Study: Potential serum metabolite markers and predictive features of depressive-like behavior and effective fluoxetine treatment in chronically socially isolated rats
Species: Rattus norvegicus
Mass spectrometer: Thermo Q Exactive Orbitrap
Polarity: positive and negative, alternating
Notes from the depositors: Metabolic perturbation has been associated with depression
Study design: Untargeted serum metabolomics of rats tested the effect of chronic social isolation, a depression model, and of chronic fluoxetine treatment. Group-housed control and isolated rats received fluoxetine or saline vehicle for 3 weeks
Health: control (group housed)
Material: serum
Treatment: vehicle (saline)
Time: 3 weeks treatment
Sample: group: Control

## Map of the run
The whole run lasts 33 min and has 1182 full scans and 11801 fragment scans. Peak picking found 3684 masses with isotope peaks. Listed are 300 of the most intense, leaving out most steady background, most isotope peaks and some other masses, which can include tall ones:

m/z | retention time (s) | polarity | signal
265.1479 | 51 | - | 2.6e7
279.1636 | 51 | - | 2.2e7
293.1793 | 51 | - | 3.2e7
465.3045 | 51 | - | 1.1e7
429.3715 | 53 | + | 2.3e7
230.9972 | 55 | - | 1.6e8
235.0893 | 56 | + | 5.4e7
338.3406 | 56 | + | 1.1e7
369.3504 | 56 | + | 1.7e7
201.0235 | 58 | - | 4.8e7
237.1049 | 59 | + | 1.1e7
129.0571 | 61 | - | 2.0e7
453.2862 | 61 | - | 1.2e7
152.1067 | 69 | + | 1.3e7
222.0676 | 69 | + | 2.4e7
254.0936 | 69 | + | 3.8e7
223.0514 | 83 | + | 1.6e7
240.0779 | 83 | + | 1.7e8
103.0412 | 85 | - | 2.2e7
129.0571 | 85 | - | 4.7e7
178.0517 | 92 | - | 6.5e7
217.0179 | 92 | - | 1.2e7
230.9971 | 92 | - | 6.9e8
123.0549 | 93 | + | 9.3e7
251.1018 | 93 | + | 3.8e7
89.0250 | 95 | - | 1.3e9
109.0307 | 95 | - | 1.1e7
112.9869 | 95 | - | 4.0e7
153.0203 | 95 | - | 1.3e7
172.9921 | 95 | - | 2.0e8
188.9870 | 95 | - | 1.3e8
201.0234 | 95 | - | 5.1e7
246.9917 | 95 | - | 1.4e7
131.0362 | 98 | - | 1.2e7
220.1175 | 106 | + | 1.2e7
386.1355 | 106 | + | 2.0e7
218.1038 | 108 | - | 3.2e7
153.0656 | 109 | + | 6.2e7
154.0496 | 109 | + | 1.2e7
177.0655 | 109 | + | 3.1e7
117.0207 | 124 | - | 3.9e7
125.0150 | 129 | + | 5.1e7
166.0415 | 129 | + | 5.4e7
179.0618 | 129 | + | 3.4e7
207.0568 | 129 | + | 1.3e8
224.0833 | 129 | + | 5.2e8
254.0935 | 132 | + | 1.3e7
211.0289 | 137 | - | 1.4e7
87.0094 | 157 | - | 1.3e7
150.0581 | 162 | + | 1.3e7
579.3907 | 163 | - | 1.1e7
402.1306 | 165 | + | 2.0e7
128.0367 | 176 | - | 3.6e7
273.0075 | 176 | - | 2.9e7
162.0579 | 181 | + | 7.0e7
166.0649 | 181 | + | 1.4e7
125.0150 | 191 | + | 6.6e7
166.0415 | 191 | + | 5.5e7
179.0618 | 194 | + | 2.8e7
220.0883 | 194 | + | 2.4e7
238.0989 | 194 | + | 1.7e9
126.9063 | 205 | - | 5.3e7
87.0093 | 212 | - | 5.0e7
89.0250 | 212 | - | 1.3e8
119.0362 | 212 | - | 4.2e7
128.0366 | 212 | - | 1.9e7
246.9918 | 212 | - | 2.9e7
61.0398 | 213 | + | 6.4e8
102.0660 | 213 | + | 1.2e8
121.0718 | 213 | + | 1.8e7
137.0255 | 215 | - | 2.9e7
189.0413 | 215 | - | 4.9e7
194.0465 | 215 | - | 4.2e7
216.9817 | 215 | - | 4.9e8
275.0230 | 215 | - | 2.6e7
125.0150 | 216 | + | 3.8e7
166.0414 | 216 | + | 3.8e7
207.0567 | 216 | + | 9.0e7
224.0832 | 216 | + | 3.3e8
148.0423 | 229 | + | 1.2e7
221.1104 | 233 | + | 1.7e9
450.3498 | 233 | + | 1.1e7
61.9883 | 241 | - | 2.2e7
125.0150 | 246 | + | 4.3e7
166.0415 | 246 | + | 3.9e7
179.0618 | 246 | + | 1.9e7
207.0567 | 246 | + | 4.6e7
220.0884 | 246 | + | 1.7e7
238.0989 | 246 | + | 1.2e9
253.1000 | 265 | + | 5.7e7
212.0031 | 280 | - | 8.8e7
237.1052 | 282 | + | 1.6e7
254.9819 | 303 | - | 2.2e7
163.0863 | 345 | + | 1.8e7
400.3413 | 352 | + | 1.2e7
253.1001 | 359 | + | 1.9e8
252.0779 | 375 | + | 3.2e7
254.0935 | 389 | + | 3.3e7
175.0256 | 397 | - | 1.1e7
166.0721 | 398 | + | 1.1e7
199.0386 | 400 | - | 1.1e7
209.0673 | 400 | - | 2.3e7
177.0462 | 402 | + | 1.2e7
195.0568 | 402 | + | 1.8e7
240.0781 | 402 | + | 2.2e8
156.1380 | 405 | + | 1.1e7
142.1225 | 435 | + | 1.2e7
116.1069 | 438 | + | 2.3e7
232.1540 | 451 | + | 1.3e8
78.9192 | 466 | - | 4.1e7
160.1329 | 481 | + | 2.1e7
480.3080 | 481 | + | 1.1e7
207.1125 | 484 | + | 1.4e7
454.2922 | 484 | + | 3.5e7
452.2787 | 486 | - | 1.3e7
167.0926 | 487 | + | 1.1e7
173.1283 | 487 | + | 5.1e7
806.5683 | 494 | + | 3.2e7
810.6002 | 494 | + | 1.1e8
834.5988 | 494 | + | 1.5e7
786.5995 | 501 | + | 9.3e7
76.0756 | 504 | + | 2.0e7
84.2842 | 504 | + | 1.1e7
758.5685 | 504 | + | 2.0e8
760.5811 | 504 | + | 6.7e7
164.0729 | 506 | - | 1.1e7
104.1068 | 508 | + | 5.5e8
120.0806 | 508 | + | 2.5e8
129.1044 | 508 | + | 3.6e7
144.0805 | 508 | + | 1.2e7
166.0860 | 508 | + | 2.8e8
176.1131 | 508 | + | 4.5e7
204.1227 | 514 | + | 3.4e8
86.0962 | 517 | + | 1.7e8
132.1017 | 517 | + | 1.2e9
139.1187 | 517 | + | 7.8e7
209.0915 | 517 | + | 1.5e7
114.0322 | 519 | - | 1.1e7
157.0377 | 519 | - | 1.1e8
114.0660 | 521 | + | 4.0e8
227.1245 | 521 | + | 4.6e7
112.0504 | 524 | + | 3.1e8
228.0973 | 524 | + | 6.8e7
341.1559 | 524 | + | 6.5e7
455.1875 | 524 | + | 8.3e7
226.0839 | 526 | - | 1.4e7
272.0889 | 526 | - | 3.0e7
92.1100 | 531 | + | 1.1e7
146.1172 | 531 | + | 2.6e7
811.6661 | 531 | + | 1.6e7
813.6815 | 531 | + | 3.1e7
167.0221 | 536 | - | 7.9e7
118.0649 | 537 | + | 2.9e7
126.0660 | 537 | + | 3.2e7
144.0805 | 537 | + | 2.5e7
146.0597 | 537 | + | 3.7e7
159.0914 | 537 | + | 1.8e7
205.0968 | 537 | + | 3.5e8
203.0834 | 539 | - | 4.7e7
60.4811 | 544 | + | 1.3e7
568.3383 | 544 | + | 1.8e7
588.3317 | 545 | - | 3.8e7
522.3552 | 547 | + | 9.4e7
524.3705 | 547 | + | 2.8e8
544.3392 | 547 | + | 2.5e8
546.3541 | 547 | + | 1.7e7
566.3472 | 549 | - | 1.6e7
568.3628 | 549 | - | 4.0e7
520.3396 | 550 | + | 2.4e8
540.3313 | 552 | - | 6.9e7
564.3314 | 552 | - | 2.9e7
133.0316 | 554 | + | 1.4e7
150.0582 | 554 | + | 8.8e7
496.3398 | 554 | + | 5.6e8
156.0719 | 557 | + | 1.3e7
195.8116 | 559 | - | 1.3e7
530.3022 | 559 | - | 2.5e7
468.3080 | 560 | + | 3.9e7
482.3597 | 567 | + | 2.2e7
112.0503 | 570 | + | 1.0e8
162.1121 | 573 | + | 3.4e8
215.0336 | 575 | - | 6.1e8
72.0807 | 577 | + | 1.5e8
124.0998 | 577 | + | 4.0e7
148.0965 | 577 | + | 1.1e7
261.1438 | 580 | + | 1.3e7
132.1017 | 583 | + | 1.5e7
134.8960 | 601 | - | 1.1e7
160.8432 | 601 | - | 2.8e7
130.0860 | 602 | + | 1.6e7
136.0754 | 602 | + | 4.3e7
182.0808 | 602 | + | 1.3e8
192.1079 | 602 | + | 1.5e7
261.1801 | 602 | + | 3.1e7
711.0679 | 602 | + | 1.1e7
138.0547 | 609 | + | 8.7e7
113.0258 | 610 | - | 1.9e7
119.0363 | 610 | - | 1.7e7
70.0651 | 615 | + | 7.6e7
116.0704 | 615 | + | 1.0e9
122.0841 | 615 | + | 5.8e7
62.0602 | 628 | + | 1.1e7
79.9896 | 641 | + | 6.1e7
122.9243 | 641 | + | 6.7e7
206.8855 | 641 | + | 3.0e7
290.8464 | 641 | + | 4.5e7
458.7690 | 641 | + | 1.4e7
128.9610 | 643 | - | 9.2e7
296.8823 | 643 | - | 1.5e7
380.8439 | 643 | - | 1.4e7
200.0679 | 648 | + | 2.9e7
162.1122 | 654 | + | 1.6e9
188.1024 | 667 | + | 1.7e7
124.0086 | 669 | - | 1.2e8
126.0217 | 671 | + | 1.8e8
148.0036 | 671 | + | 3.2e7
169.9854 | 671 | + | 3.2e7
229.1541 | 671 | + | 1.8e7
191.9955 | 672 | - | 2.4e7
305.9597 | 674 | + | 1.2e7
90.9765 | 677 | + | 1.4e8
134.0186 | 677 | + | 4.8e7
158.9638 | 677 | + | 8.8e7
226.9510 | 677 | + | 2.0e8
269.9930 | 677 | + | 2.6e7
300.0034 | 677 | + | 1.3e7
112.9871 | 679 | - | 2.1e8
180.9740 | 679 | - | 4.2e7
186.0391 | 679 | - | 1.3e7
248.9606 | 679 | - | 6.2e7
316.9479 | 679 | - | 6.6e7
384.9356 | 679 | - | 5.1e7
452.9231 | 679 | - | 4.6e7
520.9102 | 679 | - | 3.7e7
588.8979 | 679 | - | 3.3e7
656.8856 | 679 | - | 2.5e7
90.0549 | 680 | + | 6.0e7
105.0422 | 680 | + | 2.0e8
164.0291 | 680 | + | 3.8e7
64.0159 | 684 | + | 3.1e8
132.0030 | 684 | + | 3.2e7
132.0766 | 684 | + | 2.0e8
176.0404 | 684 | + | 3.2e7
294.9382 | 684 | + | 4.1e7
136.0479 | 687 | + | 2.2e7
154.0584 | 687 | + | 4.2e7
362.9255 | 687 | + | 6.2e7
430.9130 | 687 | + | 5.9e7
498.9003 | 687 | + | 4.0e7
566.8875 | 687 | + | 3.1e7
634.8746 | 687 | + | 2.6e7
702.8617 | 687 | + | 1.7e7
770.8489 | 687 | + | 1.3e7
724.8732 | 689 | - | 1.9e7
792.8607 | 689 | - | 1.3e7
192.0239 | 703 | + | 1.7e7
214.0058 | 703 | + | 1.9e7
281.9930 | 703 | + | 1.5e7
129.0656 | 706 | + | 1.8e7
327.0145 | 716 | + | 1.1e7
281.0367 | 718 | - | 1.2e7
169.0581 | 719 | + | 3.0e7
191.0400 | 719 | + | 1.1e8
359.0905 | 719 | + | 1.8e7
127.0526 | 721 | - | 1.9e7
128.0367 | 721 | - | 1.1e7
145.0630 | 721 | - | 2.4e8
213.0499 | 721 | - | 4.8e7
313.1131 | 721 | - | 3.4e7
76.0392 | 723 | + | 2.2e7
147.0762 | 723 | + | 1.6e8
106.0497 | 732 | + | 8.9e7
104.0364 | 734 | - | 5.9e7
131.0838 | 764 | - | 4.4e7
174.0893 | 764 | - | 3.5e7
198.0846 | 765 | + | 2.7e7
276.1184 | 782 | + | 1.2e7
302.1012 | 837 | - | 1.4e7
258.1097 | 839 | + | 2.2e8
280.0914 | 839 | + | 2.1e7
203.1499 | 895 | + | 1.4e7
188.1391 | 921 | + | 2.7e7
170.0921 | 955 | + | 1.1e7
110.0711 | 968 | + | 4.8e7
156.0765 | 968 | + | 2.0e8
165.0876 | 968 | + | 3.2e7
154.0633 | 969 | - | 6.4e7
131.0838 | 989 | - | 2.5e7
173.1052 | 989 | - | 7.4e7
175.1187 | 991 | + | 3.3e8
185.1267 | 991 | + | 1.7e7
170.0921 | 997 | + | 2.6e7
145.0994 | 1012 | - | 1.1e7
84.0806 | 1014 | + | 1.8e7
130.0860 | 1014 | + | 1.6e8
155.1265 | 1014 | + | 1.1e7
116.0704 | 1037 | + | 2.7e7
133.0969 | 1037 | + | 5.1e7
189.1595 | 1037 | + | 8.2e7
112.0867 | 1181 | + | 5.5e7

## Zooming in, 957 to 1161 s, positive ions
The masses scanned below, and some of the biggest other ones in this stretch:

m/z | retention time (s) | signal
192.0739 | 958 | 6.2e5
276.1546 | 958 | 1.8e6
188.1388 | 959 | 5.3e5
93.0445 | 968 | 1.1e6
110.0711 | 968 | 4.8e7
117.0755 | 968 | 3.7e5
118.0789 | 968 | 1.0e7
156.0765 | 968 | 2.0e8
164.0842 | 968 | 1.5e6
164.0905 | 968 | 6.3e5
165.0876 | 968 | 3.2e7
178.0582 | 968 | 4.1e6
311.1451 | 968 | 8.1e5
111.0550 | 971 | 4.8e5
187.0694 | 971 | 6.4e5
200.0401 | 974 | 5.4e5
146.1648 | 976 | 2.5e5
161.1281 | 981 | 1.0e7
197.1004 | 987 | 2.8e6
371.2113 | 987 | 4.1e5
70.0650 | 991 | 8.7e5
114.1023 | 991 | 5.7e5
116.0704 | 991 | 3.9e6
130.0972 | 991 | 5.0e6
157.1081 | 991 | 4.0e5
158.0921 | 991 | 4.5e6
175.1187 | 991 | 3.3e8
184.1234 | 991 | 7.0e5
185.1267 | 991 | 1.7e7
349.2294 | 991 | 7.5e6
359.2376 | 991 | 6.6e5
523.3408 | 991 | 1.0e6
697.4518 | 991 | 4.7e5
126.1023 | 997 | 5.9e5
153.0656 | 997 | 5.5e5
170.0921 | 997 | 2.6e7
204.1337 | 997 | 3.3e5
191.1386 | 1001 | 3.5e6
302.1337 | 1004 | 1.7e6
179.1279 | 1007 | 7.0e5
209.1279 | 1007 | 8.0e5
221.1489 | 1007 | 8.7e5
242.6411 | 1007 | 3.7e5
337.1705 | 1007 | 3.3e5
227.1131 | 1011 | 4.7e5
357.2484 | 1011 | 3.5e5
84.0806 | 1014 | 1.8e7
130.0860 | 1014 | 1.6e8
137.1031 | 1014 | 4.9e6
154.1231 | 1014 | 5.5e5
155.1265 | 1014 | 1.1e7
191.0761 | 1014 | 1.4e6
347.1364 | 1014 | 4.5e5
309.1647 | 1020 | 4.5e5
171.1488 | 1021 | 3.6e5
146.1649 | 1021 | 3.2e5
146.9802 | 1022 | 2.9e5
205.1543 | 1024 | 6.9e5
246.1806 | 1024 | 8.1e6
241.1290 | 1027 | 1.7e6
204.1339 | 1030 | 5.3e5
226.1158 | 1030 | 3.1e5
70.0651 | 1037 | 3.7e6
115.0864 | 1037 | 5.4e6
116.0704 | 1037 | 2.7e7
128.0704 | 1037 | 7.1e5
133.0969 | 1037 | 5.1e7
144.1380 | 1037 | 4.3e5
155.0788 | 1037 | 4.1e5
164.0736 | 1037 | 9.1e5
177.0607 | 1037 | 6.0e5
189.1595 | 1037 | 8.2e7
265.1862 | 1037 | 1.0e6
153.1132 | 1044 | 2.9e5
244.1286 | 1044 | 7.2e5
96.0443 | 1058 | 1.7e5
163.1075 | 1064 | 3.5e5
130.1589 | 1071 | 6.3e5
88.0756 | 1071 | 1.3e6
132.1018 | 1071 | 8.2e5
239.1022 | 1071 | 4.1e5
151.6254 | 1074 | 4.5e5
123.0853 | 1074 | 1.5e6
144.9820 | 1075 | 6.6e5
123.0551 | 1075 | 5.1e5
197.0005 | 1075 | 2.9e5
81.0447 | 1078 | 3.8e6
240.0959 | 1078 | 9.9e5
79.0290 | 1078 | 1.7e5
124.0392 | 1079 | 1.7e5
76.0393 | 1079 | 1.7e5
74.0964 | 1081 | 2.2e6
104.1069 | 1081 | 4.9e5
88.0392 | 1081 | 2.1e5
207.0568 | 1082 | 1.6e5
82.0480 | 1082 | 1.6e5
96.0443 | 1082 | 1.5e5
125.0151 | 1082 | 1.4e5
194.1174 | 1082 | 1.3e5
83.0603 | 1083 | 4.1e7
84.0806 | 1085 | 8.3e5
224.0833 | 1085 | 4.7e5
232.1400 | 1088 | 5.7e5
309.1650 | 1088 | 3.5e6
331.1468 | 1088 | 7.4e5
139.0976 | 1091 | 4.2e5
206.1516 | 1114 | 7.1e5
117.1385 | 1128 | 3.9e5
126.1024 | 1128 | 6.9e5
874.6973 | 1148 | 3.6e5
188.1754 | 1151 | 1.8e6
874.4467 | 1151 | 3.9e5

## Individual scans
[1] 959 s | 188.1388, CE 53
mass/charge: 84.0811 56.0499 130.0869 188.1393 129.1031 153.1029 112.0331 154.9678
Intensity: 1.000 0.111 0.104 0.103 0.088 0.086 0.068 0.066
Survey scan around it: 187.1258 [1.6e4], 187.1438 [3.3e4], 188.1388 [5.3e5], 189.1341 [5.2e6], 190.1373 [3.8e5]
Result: C8H18N3O2+; most likely C8H17N3O2 as [M+H]+. No structure assigned. Class: Carboxylic acids and derivatives.
Assigned peaks: m/z 188.1393 C8H18N3O2+ precursor; m/z 153.1029 C8H13N2O+ (loss of H2O + NH3); m/z 130.0869 C6H12NO2+ (loss of C2H6N2); m/z 129.1031 C6H13N2O+ (loss of C2H5NO); m/z 84.0811 C5H10N+ (loss of C3H8N2O2); m/z 56.0499 C3H6N+ (loss of C5H12N2O2)

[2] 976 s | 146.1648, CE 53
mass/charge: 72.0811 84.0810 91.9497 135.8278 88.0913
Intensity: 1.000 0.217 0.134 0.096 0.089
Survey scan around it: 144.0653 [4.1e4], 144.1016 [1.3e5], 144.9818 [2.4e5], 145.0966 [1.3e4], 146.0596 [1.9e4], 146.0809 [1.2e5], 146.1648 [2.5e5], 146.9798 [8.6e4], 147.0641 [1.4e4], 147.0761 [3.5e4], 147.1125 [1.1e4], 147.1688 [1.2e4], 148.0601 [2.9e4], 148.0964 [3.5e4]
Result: C7H20N3+; most likely C7H19N3 as [M+H]+. No structure assigned. Class: Organonitrogen compounds.
Assigned peaks: m/z 72.0811 C4H10N+ (loss of C3H10N2)

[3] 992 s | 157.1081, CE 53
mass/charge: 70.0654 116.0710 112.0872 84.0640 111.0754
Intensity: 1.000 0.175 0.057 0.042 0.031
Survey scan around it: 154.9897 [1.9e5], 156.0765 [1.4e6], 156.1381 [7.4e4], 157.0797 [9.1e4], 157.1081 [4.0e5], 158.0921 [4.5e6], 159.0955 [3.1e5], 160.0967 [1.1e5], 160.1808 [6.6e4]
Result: Ion formula C6H13N4O+; adduct and structure open. Class: Carboxylic acids and derivatives.
Assigned peaks: m/z 112.0872 C5H10N3+ (loss of CH3NO); m/z 70.0654 C4H8N+ (loss of C2H5N3O)

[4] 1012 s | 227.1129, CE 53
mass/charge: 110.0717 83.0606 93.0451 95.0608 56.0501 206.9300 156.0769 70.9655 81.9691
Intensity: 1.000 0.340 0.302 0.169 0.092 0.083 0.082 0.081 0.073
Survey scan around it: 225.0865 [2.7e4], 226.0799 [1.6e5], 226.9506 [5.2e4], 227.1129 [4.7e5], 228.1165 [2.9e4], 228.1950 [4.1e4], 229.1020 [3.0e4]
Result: C9H15N4O3+; most likely C9H14N4O3 as [M+H]+. No structure assigned. Class: Carboxylic acids and derivatives.
Assigned peaks: m/z 156.0769 C6H10N3O2+ (loss of C3H5NO); m/z 110.0717 C5H8N3+ (loss of C4H7NO3); m/z 95.0608 C5H7N2+ (loss of C4H8N2O3); m/z 93.0451 C5H5N2+ (loss of C4H10N2O3); m/z 83.0606 C4H7N2+ (loss of C5H8N2O3); m/z 56.0501 C3H6N+ (loss of C6H9N3O3)
Structure candidates for C9H14N4O3 [M+H]+, most likely first: CC(NC(=O)C(N)Cc1cnc[nH]1)C(=O)O (0.40); Alanylhistidine, CC(N)C(=O)NC(Cc1cnc[nH]1)C(=O)O (0.03); other (0.57)

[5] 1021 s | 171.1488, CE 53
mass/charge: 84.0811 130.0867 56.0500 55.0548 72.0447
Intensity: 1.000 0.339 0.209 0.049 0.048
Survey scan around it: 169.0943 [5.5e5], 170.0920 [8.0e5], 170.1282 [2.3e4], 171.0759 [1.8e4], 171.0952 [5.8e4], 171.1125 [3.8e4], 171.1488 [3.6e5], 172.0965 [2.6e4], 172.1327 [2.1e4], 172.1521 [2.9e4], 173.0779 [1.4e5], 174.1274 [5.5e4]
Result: C9H19N2O+; most likely C9H18N2O as [M+H]+. No structure assigned.
Assigned peaks: m/z 84.0811 C5H10N+ (loss of C4H9NO); m/z 72.0447 C3H6NO+ (loss of C6H13N); m/z 56.0500 C3H6N+ (loss of C6H13NO); m/z 55.0548 C4H7+ (loss of C5H12N2O)
Structure candidates for C9H18N2O [M+H]+, most likely first: 3-Cyclohexyl-1,1-dimethylurea, CN(C)C(=O)NC1CCCCC1 (0.22); other (0.78)

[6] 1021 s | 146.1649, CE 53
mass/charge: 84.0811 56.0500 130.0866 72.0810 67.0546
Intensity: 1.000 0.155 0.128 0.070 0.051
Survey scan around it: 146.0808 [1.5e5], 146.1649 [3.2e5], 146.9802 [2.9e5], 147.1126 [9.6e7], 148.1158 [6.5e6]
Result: C7H20N3+; most likely C7H19N3 as [M+H]+. No structure assigned. Some main peaks are unassigned, so the spectrum may be mixed.

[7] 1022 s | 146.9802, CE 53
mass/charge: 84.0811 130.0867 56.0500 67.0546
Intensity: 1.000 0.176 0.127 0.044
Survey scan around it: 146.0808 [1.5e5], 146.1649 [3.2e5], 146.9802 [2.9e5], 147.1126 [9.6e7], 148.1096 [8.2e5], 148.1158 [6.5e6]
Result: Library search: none. No formula scored well. The spectrum may be mixed.

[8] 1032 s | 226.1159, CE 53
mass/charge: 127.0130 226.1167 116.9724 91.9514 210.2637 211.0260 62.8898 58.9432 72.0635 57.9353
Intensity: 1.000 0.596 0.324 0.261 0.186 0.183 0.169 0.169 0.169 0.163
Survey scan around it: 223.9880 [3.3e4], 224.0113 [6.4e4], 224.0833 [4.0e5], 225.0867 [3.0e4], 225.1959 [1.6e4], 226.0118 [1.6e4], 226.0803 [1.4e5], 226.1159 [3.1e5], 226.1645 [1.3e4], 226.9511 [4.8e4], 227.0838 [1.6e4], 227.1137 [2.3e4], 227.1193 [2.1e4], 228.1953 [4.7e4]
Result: Ion formula C8H17N3NaO3+; adduct and structure open. This ion alone may not settle the call. Some main peaks are unassigned, so the spectrum may be mixed.

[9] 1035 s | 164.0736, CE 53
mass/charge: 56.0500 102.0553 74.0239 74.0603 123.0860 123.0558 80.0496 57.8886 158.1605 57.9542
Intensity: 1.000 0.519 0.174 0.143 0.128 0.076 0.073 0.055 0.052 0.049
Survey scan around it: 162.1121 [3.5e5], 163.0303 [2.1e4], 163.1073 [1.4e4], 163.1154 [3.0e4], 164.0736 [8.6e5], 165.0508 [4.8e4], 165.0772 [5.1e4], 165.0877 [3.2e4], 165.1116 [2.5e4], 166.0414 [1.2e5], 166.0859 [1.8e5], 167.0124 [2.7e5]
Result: Ion formula C6H14NO2S+; adduct and structure open. Class: Carboxylic acids and derivatives.
Assigned peaks: m/z 102.0553 C4H8NO2+ (loss of C2H6S); m/z 80.0496 C5H6N+; m/z 74.0603 C3H8NO+ (loss of C3H6OS); m/z 74.0239 C2H4NO2+ (loss of C4H10S); m/z 56.0500 C3H6N+ (loss of C3H8O2S)

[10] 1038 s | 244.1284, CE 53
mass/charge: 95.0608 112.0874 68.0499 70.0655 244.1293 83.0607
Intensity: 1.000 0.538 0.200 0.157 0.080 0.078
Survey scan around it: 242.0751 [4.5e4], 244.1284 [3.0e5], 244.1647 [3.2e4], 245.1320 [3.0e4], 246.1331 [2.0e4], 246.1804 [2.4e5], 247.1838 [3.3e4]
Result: C10H18N3O4+; most likely C10H17N3O4 as [M+H]+. No structure assigned.
Assigned peaks: m/z 244.1293 C10H18N3O4+ precursor; m/z 112.0874 C5H10N3+ (loss of C5H8O4); m/z 95.0608 C5H7N2+ (loss of C5H11NO4); m/z 83.0607 C4H7N2+ (loss of C6H11NO4); m/z 70.0655 C4H8N+ (loss of C6H10N2O4); m/z 68.0499 C4H6N+ (loss of C6H12N2O4)

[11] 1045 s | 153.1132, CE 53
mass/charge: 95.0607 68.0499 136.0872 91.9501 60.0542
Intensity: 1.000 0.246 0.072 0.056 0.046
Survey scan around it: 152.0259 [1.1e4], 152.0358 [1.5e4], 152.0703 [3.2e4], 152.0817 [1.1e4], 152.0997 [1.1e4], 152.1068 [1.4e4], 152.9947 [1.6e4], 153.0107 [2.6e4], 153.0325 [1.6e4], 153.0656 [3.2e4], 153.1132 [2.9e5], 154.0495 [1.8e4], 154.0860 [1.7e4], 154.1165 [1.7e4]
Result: Ion formula C7H13N4+; adduct and structure open.
Assigned peaks: m/z 136.0872 C7H10N3+ (loss of NH3); m/z 95.0607 C5H7N2+ (loss of C2H6N2); m/z 68.0499 C4H6N+ (loss of C3H7N3)

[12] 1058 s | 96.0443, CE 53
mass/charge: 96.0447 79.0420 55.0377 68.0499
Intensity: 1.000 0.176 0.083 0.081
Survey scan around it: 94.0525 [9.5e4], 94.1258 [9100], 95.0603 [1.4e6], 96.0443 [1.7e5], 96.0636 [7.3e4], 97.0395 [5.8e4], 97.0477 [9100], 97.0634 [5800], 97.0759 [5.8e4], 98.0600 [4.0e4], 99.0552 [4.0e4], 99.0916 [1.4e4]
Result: Tentatively Pyridine-N-oxide, [O-][n+]1ccccc1 (C5H5NO, [M+H]+).
Assigned peaks: m/z 96.0447 C5H6NO+ precursor; m/z 79.0420 C5H5N+•; m/z 68.0499 C4H6N+ (loss of CO)
Structure candidates for C5H5NO [M+H]+, most likely first: Pyridine-N-oxide, [O-][n+]1ccccc1 (0.54); N-cyclopenta-2,4-dien-1-ylidenehydroxylamine, ON=C1C=CC=C1 (0.10); other (0.36)

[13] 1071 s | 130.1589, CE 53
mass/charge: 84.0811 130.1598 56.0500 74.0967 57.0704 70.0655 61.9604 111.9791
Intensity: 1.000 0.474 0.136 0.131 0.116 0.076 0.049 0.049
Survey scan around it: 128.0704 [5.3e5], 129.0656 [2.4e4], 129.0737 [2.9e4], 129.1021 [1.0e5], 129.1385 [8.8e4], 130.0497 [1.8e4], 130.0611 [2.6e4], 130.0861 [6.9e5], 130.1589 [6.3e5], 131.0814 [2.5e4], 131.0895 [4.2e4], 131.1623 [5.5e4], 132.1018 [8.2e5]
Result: Best ion formula, uncertain: C8H20N+. The spectrum may be mixed.

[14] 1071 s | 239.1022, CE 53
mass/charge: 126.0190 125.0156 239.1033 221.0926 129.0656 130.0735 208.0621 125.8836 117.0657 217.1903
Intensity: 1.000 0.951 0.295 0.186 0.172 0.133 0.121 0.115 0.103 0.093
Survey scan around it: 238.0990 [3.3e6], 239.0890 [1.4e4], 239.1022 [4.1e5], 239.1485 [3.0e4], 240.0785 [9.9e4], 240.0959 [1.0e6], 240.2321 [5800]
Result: Ion formula C13H17ClNO+; adduct and structure open. What was isolated is the M+1 isotope of that ion.

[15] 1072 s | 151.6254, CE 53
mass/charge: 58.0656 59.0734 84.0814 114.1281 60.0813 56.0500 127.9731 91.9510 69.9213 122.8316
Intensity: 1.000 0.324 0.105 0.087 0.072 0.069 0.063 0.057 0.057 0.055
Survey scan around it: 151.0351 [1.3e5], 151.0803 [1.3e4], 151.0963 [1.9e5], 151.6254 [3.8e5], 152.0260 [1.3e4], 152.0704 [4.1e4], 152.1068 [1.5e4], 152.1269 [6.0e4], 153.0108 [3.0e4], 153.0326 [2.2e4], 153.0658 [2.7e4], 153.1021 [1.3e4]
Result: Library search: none. No formula scored well.

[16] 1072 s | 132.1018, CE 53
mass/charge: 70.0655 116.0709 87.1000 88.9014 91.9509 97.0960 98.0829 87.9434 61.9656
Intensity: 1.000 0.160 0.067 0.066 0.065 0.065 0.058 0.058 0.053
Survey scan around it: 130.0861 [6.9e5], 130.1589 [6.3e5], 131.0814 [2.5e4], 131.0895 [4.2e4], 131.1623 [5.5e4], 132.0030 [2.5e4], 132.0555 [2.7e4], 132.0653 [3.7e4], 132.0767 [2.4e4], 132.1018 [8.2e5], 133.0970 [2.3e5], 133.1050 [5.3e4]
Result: Ion formula C6H14NO2+; adduct and structure open. A better scan would help confirm this.
Assigned peaks: m/z 116.0709 C5H10NO2+ (loss of CH4); m/z 70.0655 C4H8N+ (loss of C2H6O2)

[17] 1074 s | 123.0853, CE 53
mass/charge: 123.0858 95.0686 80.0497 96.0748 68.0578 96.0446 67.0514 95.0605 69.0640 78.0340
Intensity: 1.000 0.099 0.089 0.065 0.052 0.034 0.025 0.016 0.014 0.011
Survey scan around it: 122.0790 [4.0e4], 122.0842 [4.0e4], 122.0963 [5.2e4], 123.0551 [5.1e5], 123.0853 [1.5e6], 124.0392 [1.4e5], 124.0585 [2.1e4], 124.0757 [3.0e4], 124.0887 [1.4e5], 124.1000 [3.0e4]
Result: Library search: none. No formula scored well. Neutral losses: HCN to 96.0748.

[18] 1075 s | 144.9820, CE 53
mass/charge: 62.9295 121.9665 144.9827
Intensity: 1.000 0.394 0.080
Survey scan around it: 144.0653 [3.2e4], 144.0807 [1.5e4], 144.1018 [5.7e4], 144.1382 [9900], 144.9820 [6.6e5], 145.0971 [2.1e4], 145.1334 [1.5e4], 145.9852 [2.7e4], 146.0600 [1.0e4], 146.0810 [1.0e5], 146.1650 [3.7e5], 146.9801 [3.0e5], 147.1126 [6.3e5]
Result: Reads as inorganic or metal-containing ion.

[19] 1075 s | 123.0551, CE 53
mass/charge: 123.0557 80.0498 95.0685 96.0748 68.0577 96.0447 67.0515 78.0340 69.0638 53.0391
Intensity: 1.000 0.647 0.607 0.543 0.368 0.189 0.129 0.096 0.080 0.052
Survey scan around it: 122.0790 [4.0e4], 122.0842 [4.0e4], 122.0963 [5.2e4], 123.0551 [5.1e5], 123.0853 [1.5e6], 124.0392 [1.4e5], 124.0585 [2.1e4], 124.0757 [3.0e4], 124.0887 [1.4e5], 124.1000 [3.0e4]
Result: Nicotinamide, NC(=O)c1cccnc1; C6H6N2O, [M+H]+. No standard was run. The spectrum may be mixed.

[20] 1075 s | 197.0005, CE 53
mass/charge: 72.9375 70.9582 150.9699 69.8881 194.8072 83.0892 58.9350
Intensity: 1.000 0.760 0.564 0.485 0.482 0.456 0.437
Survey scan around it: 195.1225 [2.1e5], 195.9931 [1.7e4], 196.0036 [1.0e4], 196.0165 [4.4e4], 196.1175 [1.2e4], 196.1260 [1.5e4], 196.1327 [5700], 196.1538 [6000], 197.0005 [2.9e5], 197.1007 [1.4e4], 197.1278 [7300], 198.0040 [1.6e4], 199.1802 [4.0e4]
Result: Reads as inorganic or metal-containing ion.

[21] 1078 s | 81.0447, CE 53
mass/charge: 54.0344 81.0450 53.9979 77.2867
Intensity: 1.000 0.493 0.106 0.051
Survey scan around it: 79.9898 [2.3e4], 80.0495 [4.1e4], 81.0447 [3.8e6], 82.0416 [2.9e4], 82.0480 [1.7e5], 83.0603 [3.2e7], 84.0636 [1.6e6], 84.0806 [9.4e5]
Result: C4H5N2+; most likely C4H4N2 as [M+H]+. No structure assigned.
Assigned peaks: m/z 81.0450 C4H5N2+ precursor; m/z 54.0344 C3H4N+ (loss of HCN)
Structure candidates for C4H4N2 [M+H]+, most likely first: Pyrimidine, c1cncnc1 (0.29); Pyridazine, c1ccnnc1 (0.07); Pyrazine, c1cnccn1 (0.07); other (0.57)

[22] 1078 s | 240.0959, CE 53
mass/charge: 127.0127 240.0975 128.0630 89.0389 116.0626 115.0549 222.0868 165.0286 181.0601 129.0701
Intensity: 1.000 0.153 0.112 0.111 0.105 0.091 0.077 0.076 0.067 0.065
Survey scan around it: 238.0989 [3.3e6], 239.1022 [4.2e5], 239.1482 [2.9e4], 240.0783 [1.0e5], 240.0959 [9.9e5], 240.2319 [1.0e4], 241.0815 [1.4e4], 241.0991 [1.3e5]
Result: Ion formula C13H17ClNO+; adduct and structure open. What was isolated is the M+2 isotope of that ion.

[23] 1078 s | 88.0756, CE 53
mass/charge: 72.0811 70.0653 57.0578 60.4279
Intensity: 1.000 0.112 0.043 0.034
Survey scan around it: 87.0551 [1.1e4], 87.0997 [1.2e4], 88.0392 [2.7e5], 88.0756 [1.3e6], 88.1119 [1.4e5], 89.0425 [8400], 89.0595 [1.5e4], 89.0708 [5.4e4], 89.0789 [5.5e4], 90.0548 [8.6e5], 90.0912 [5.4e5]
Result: C4H10NO+; most likely C4H9NO as [M+H]+. No structure assigned.

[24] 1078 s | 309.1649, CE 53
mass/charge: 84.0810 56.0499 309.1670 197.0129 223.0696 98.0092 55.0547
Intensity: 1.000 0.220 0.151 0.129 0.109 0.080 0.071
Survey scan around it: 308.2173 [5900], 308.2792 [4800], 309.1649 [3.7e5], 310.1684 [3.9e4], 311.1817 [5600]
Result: Best ion formula, uncertain: C12H25N2O7+.
Assigned peaks: m/z 309.1670 C12H25N2O7+ precursor; m/z 84.0810 C5H10N+; m/z 56.0499 C3H6N+; m/z 55.0547 C4H7+

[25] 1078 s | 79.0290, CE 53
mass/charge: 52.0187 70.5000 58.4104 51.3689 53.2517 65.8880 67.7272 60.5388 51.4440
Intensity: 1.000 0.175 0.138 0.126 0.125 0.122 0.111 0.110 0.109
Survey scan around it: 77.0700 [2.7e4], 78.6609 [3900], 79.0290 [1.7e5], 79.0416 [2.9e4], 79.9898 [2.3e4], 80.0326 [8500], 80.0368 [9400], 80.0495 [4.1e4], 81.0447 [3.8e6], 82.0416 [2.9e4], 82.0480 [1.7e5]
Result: Ion formula C4H3N2+; adduct and structure open. A better scan would help confirm this. Some main peaks are unassigned, so the spectrum may be mixed.

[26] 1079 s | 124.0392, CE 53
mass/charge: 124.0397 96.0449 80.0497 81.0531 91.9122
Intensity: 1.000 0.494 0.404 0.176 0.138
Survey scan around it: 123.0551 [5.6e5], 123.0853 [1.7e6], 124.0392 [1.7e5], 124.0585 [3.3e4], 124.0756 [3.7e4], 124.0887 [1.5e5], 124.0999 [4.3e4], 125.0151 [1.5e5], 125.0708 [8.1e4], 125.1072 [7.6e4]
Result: C6H6NO2+; most likely C6H5NO2 as [M+H]+. No structure assigned. The spectrum may be mixed.
Assigned peaks: m/z 124.0397 C6H6NO2+ precursor; m/z 96.0449 C5H6NO+ (loss of CO); m/z 80.0497 C5H6N+ (loss of CO2)
Structure candidates for C6H5NO2 [M+H]+, most likely first: nicotinic acid, O=C(O)c1cccnc1 (0.48); Isonicotinic acid, O=C(O)c1ccncc1 (0.20); other (0.32)

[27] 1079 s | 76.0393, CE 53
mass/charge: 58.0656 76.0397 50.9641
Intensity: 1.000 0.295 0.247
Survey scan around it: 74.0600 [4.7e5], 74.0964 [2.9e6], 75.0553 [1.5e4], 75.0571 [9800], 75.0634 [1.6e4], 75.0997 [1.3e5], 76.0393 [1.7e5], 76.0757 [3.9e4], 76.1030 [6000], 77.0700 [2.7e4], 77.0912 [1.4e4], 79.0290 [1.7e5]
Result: Ion formula C2H6NO2+; adduct and structure open. A better scan would help confirm this. Some main peaks are unassigned, so the spectrum may be mixed.

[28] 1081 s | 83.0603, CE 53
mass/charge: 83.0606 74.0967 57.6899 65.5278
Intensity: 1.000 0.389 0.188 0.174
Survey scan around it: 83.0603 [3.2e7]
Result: Ion formula C4H7N2+; adduct and structure open. A better scan would help confirm this.

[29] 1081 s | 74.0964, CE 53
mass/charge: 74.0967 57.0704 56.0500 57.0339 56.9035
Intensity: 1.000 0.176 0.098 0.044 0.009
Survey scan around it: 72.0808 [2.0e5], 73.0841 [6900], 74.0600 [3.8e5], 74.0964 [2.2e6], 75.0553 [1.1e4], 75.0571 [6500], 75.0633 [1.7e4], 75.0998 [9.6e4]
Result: Ion formula C4H12N+; adduct and structure open.
Assigned peaks: m/z 74.0967 C4H12N+ precursor; m/z 57.0704 C4H9+ (loss of NH3)

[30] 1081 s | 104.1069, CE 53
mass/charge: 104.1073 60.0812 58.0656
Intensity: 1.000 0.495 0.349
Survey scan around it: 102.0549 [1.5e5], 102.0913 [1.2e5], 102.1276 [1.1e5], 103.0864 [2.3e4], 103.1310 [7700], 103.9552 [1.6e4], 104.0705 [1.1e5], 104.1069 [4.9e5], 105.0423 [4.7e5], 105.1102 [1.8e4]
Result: [M]+ of C5H14NO; probably Choline, C[N+](C)(C)CCO or a near isomer. Class: Organonitrogen compounds.
Assigned peaks: m/z 104.1073 C5H14NO+ precursor; m/z 60.0812 C3H10N+ (loss of C2H4O); m/z 58.0656 C3H8N+ (loss of C2H6O)
Structure candidates for C5H14NO [M]+, most likely first: Choline, C[N+](C)(C)CCO (0.49); other (0.51)

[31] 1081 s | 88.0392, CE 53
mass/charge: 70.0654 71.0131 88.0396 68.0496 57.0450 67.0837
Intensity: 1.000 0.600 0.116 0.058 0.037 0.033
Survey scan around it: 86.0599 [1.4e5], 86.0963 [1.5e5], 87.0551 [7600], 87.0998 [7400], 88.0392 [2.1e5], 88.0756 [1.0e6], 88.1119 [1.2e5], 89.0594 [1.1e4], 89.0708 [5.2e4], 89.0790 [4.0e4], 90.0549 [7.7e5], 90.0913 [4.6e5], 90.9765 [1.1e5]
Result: Ion formula C3H6NO2+; adduct and structure open. The spectrum may be mixed.

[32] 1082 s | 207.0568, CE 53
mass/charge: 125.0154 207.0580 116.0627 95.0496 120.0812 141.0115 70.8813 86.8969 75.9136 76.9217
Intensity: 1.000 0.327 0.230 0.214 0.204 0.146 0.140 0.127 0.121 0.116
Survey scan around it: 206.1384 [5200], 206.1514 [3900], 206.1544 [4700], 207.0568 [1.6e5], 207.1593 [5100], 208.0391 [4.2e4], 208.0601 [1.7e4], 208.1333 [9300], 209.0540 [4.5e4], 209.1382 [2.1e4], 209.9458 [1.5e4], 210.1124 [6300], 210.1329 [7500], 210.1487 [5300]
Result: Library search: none. Candidate ion formulas, none certain: C12H12ClO+ 0.91; C11H12O2P+ 0.08. Assuming C12H12ClO+: peaks explained: 141.0115 C7H6ClO+, 125.0154 C7H6Cl+, 95.0496 C6H7O+.

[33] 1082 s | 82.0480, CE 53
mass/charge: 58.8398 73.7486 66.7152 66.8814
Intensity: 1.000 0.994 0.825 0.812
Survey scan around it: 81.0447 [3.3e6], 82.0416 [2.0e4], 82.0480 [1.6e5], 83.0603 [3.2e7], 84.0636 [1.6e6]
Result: Ion formula C4H5N2+; adduct and structure open. What was isolated is the M+1 isotope of that ion.

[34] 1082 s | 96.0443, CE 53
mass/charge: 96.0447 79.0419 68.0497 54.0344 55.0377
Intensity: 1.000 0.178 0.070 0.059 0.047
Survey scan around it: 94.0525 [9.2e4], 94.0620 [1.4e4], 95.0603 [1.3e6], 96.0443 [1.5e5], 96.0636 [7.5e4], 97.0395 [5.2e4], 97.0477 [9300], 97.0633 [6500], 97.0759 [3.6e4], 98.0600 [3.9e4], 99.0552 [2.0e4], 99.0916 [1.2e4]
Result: C5H6NO+; most likely C5H5NO as [M+H]+. No structure assigned.
Assigned peaks: m/z 96.0447 C5H6NO+ precursor; m/z 79.0419 C5H5N+•; m/z 68.0497 C4H6N+ (loss of CO); m/z 54.0344 C3H4N+ (loss of C2H2O)
Structure candidates for C5H5NO [M+H]+, most likely first: Pyridine-N-oxide, [O-][n+]1ccccc1 (0.33); N-cyclopenta-2,4-dien-1-ylidenehydroxylamine, ON=C1C=CC=C1 (0.10); other (0.57)

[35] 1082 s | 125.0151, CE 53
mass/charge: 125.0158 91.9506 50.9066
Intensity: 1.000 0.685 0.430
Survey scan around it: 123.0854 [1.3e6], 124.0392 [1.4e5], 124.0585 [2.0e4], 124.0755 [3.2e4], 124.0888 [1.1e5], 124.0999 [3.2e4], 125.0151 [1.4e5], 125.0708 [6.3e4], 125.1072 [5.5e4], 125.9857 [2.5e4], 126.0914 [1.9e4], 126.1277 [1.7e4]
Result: Ion formula C7H6Cl+; adduct and structure open. A better scan would help confirm this. The spectrum may be mixed.

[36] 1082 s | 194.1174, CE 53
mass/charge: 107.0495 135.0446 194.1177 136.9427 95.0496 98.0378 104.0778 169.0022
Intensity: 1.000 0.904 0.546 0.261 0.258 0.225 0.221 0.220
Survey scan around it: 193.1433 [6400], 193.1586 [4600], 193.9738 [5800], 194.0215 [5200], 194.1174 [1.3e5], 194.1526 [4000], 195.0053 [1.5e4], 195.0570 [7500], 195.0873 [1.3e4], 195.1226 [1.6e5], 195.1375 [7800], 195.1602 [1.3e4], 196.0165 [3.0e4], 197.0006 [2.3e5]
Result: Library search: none. No formula scored well. Neutral losses: C3H9N to 135.0446.

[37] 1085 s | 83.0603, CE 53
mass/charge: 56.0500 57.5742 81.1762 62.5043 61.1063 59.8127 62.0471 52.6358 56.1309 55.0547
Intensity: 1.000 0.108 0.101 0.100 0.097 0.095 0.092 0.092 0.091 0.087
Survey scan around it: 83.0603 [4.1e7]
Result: C4H7N2+; most likely C4H6N2 as [M+H]+. No structure assigned.
Assigned peaks: m/z 56.0500 C3H6N+ (loss of HCN)
Structure candidates for C4H6N2 [M+H]+, most likely first: Fomepizole, Cc1cn[nH]c1 (0.33); 1-Methylimidazole, Cn1ccnc1 (0.11); 2-Methylimidazole, Cc1ncc[nH]1 (0.07); other (0.49)

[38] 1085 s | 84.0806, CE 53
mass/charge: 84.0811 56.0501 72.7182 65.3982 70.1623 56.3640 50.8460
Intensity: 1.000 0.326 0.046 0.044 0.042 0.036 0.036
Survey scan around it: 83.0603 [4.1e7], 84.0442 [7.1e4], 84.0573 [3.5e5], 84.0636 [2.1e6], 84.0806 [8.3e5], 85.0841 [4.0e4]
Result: C5H10N+; most likely C5H9N as [M+H]+. No structure assigned. A better scan would help confirm this. The spectrum may be mixed.
Assigned peaks: m/z 84.0811 C5H10N+ precursor; m/z 56.0501 C3H6N+ (loss of C2H4)
Structure candidates for C5H9N [M+H]+, most likely first: 2-Methylbutyronitrile, CCC(C)C#N (0.20); 1-methyl-1-azaspiro[2.2]pentane, CN1CC12CC2 (0.03); other (0.77)

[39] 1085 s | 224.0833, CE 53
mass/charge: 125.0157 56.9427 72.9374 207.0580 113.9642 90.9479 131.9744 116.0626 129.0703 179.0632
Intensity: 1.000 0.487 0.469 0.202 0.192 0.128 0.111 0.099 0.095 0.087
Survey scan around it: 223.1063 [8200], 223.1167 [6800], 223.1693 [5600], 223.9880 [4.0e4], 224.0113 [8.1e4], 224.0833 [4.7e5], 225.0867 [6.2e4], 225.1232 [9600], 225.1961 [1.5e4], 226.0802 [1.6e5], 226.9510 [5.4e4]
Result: Ion formula C12H15ClNO+; adduct and structure open. Some main peaks are unassigned, so the spectrum may be mixed.

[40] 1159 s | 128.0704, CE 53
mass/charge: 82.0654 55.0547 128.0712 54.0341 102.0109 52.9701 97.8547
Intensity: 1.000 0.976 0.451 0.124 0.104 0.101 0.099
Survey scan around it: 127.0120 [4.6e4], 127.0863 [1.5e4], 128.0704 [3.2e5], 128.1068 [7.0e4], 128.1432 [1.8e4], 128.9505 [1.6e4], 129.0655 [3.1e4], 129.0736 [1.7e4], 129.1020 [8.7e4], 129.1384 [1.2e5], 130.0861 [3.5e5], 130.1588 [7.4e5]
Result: Ion formula C6H10NO2+; adduct and structure open.
Assigned peaks: m/z 128.0712 C6H10NO2+ precursor; m/z 82.0654 C5H8N+ (loss of CH2O2); m/z 55.0547 C4H7+ (loss of C2H3NO2); m/z 54.0341 C3H4N+ (loss of C3H6O2)

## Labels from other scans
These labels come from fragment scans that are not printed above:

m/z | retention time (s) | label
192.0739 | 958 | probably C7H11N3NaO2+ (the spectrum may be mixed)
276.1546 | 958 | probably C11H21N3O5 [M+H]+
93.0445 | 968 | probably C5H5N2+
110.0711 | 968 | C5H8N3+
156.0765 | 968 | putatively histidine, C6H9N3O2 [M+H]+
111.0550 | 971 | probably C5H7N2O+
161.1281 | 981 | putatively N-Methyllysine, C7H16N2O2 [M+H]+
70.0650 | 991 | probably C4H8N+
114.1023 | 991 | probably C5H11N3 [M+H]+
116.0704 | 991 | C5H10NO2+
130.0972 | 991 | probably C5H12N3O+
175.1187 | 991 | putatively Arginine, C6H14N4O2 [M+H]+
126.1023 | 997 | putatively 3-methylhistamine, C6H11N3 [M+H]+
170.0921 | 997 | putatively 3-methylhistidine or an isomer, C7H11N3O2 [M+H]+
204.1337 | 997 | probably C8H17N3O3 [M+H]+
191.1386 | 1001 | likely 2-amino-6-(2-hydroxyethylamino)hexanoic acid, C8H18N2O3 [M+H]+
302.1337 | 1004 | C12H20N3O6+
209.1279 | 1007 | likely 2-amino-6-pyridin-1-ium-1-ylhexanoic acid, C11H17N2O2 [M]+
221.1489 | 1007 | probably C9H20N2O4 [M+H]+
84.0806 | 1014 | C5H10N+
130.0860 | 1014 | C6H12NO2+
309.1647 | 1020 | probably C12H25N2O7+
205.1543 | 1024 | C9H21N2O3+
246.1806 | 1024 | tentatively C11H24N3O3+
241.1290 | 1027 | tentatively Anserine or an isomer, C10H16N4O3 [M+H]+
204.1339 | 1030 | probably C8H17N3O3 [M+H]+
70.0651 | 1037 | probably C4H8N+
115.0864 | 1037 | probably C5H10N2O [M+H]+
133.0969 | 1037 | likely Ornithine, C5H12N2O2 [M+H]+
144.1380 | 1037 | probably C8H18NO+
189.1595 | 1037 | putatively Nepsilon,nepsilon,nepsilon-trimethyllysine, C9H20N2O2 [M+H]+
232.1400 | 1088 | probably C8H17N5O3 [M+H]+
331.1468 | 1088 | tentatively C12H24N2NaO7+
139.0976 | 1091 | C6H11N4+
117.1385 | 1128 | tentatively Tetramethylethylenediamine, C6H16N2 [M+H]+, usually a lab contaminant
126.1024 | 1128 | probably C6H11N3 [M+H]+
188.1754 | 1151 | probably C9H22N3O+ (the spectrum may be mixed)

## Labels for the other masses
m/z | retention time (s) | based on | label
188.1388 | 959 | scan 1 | probably C8H17N3O2 [M+H]+
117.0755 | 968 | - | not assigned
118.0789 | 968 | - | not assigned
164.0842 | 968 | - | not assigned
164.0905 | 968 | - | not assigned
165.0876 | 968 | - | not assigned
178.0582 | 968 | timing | probably [M+Na]+ of the molecule that gives 156.0765 (putatively histidine)
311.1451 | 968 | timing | probably [2M+H]+ of the molecule that gives 156.0765 (putatively histidine)
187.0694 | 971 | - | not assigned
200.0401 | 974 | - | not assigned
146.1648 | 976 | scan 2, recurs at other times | probably C7H19N3 [M+H]+ (perhaps background, or a peak's tail)
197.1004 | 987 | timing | probably [M+Na]+ of the molecule that gives 175.1187 (putatively Arginine)
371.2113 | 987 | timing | probably [2M+Na]+ of the molecule that gives 175.1187 (putatively Arginine)
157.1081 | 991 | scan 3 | C6H13N4O+
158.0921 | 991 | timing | probably [M+H-NH3]+ of the molecule that gives 175.1187 (putatively Arginine)
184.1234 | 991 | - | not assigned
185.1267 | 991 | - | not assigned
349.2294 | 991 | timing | probably [2M+H]+ of the molecule that gives 175.1187 (putatively Arginine)
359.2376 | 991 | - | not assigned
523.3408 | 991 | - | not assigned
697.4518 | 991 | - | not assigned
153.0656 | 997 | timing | probably [M+H-NH3]+ of the molecule that gives 170.0921 (putatively 3-methylhistidine or an isomer)
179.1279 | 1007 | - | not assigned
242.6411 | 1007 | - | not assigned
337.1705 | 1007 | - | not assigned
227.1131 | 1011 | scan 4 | probably C9H14N4O3 [M+H]+
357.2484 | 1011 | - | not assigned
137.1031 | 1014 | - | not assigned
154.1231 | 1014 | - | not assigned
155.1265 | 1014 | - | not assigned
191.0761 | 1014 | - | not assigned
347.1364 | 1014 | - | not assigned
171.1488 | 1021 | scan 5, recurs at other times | probably C9H18N2O [M+H]+ (perhaps background, or a peak's tail)
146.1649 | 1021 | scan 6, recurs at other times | probably C7H19N3 [M+H]+ (the spectrum may be mixed) (perhaps background, or a peak's tail)
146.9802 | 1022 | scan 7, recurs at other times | not assigned (perhaps background, or a peak's tail)
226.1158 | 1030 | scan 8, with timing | probably [M+Na]+ of the molecule that gives 204.1339 (C8H17N3O3)
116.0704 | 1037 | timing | probably [M+H-NH3]+ of the molecule that gives 133.0969 (likely Ornithine)
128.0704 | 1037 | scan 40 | C6H10NO2+
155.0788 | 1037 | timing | probably [M+Na]+ of the molecule that gives 133.0969 (likely Ornithine)
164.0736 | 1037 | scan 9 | C6H14NO2S+
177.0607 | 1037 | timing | probably [M+2Na-H]+ of the molecule that gives 133.0969 (likely Ornithine)
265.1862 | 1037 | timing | probably [2M+H]+ of the molecule that gives 133.0969 (likely Ornithine)
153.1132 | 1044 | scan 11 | C7H13N4+
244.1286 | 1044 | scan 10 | probably C10H17N3O4 [M+H]+
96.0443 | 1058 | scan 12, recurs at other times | tentatively Pyridine-N-oxide, C5H5NO [M+H]+ (perhaps background, or a peak's tail)
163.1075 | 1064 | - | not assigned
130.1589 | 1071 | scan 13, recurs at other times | tentatively C8H20N+ (the spectrum may be mixed) (perhaps background, or a peak's tail)
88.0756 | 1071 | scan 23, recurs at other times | probably C4H9NO [M+H]+ (perhaps background, or a peak's tail)
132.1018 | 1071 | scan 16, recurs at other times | probably C6H14NO2+ (perhaps background, or a peak's tail)
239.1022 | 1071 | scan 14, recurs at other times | perhaps an isotope peak of C13H17ClNO+ (perhaps background, or a peak's tail)
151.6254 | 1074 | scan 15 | not assigned
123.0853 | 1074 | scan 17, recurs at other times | not assigned (perhaps background, or a peak's tail)
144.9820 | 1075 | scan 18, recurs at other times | probably an inorganic or metal-containing ion (perhaps background, or a peak's tail)
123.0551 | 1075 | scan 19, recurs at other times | likely Nicotinamide, C6H6N2O [M+H]+ (the spectrum may be mixed) (perhaps background, or a peak's tail)
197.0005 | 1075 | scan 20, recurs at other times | probably an inorganic or metal-containing ion (perhaps background, or a peak's tail)
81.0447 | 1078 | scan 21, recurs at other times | probably C4H4N2 [M+H]+ (perhaps background, or a peak's tail)
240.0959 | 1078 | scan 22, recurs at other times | perhaps an isotope peak of C13H17ClNO+ (perhaps background, or a peak's tail)
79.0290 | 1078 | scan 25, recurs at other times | probably C4H3N2+ (the spectrum may be mixed) (perhaps background, or a peak's tail)
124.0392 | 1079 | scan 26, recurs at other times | probably C6H5NO2 [M+H]+ (the spectrum may be mixed) (perhaps background, or a peak's tail)
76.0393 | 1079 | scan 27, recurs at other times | probably C2H6NO2+ (the spectrum may be mixed) (perhaps background, or a peak's tail)
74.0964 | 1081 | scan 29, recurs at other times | C4H12N+ (perhaps background, or a peak's tail)
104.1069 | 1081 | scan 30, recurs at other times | likely Choline or an isomer, C5H14NO [M]+ (perhaps background, or a peak's tail)
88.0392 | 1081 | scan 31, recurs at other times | probably C3H6NO2+ (the spectrum may be mixed) (perhaps background, or a peak's tail)
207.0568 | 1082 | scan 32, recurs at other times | not assigned (perhaps background, or a peak's tail)
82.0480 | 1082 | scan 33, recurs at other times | perhaps an isotope peak of C4H5N2+ (perhaps background, or a peak's tail)
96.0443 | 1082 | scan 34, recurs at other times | probably C5H5NO [M+H]+ (perhaps background, or a peak's tail)
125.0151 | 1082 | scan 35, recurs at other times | probably C7H6Cl+ (the spectrum may be mixed) (perhaps background, or a peak's tail)
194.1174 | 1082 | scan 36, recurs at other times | not assigned (perhaps background, or a peak's tail)
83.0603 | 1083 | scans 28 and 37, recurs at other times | probably C4H6N2 [M+H]+ (perhaps background, or a peak's tail)
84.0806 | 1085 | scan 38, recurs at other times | probably C5H9N [M+H]+ (the spectrum may be mixed) (perhaps background, or a peak's tail)
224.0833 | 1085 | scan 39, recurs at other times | probably C12H15ClNO+ (the spectrum may be mixed) (perhaps background, or a peak's tail)
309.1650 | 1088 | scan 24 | tentatively C12H25N2O7+
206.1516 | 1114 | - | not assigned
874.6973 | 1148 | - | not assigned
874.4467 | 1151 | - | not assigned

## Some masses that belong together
- At 968 s, 3 masses probably come from one molecule, putatively histidine (C6H9N3O2): 156.0765 [M+H]+, 178.0582 [M+Na]+ and 311.1451 [2M+H]+.
- At 991 s, 5 masses probably come from one molecule, putatively Arginine (C6H14N4O2): 175.1187 [M+H]+, 197.1004 [M+Na]+, 349.2294 [2M+H]+, 371.2113 [2M+Na]+ and 158.0921 [M+H-NH3]+.
- At 997 s, 2 masses probably come from one molecule, putatively 3-methylhistidine or an isomer (C7H11N3O2): 170.0921 [M+H]+ and 153.0656 [M+H-NH3]+.
- At 1030 s, 2 masses probably come from one molecule, C8H17N3O3: 204.1339 [M+H]+ and 226.1158 [M+Na]+.
- At 1037 s, 5 masses probably come from one molecule, likely Ornithine (C5H12N2O2): 133.0969 [M+H]+, 155.0788 [M+Na]+, 177.0607 [M+2Na-H]+, 265.1862 [2M+H]+ and 116.0704 [M+H-NH3]+.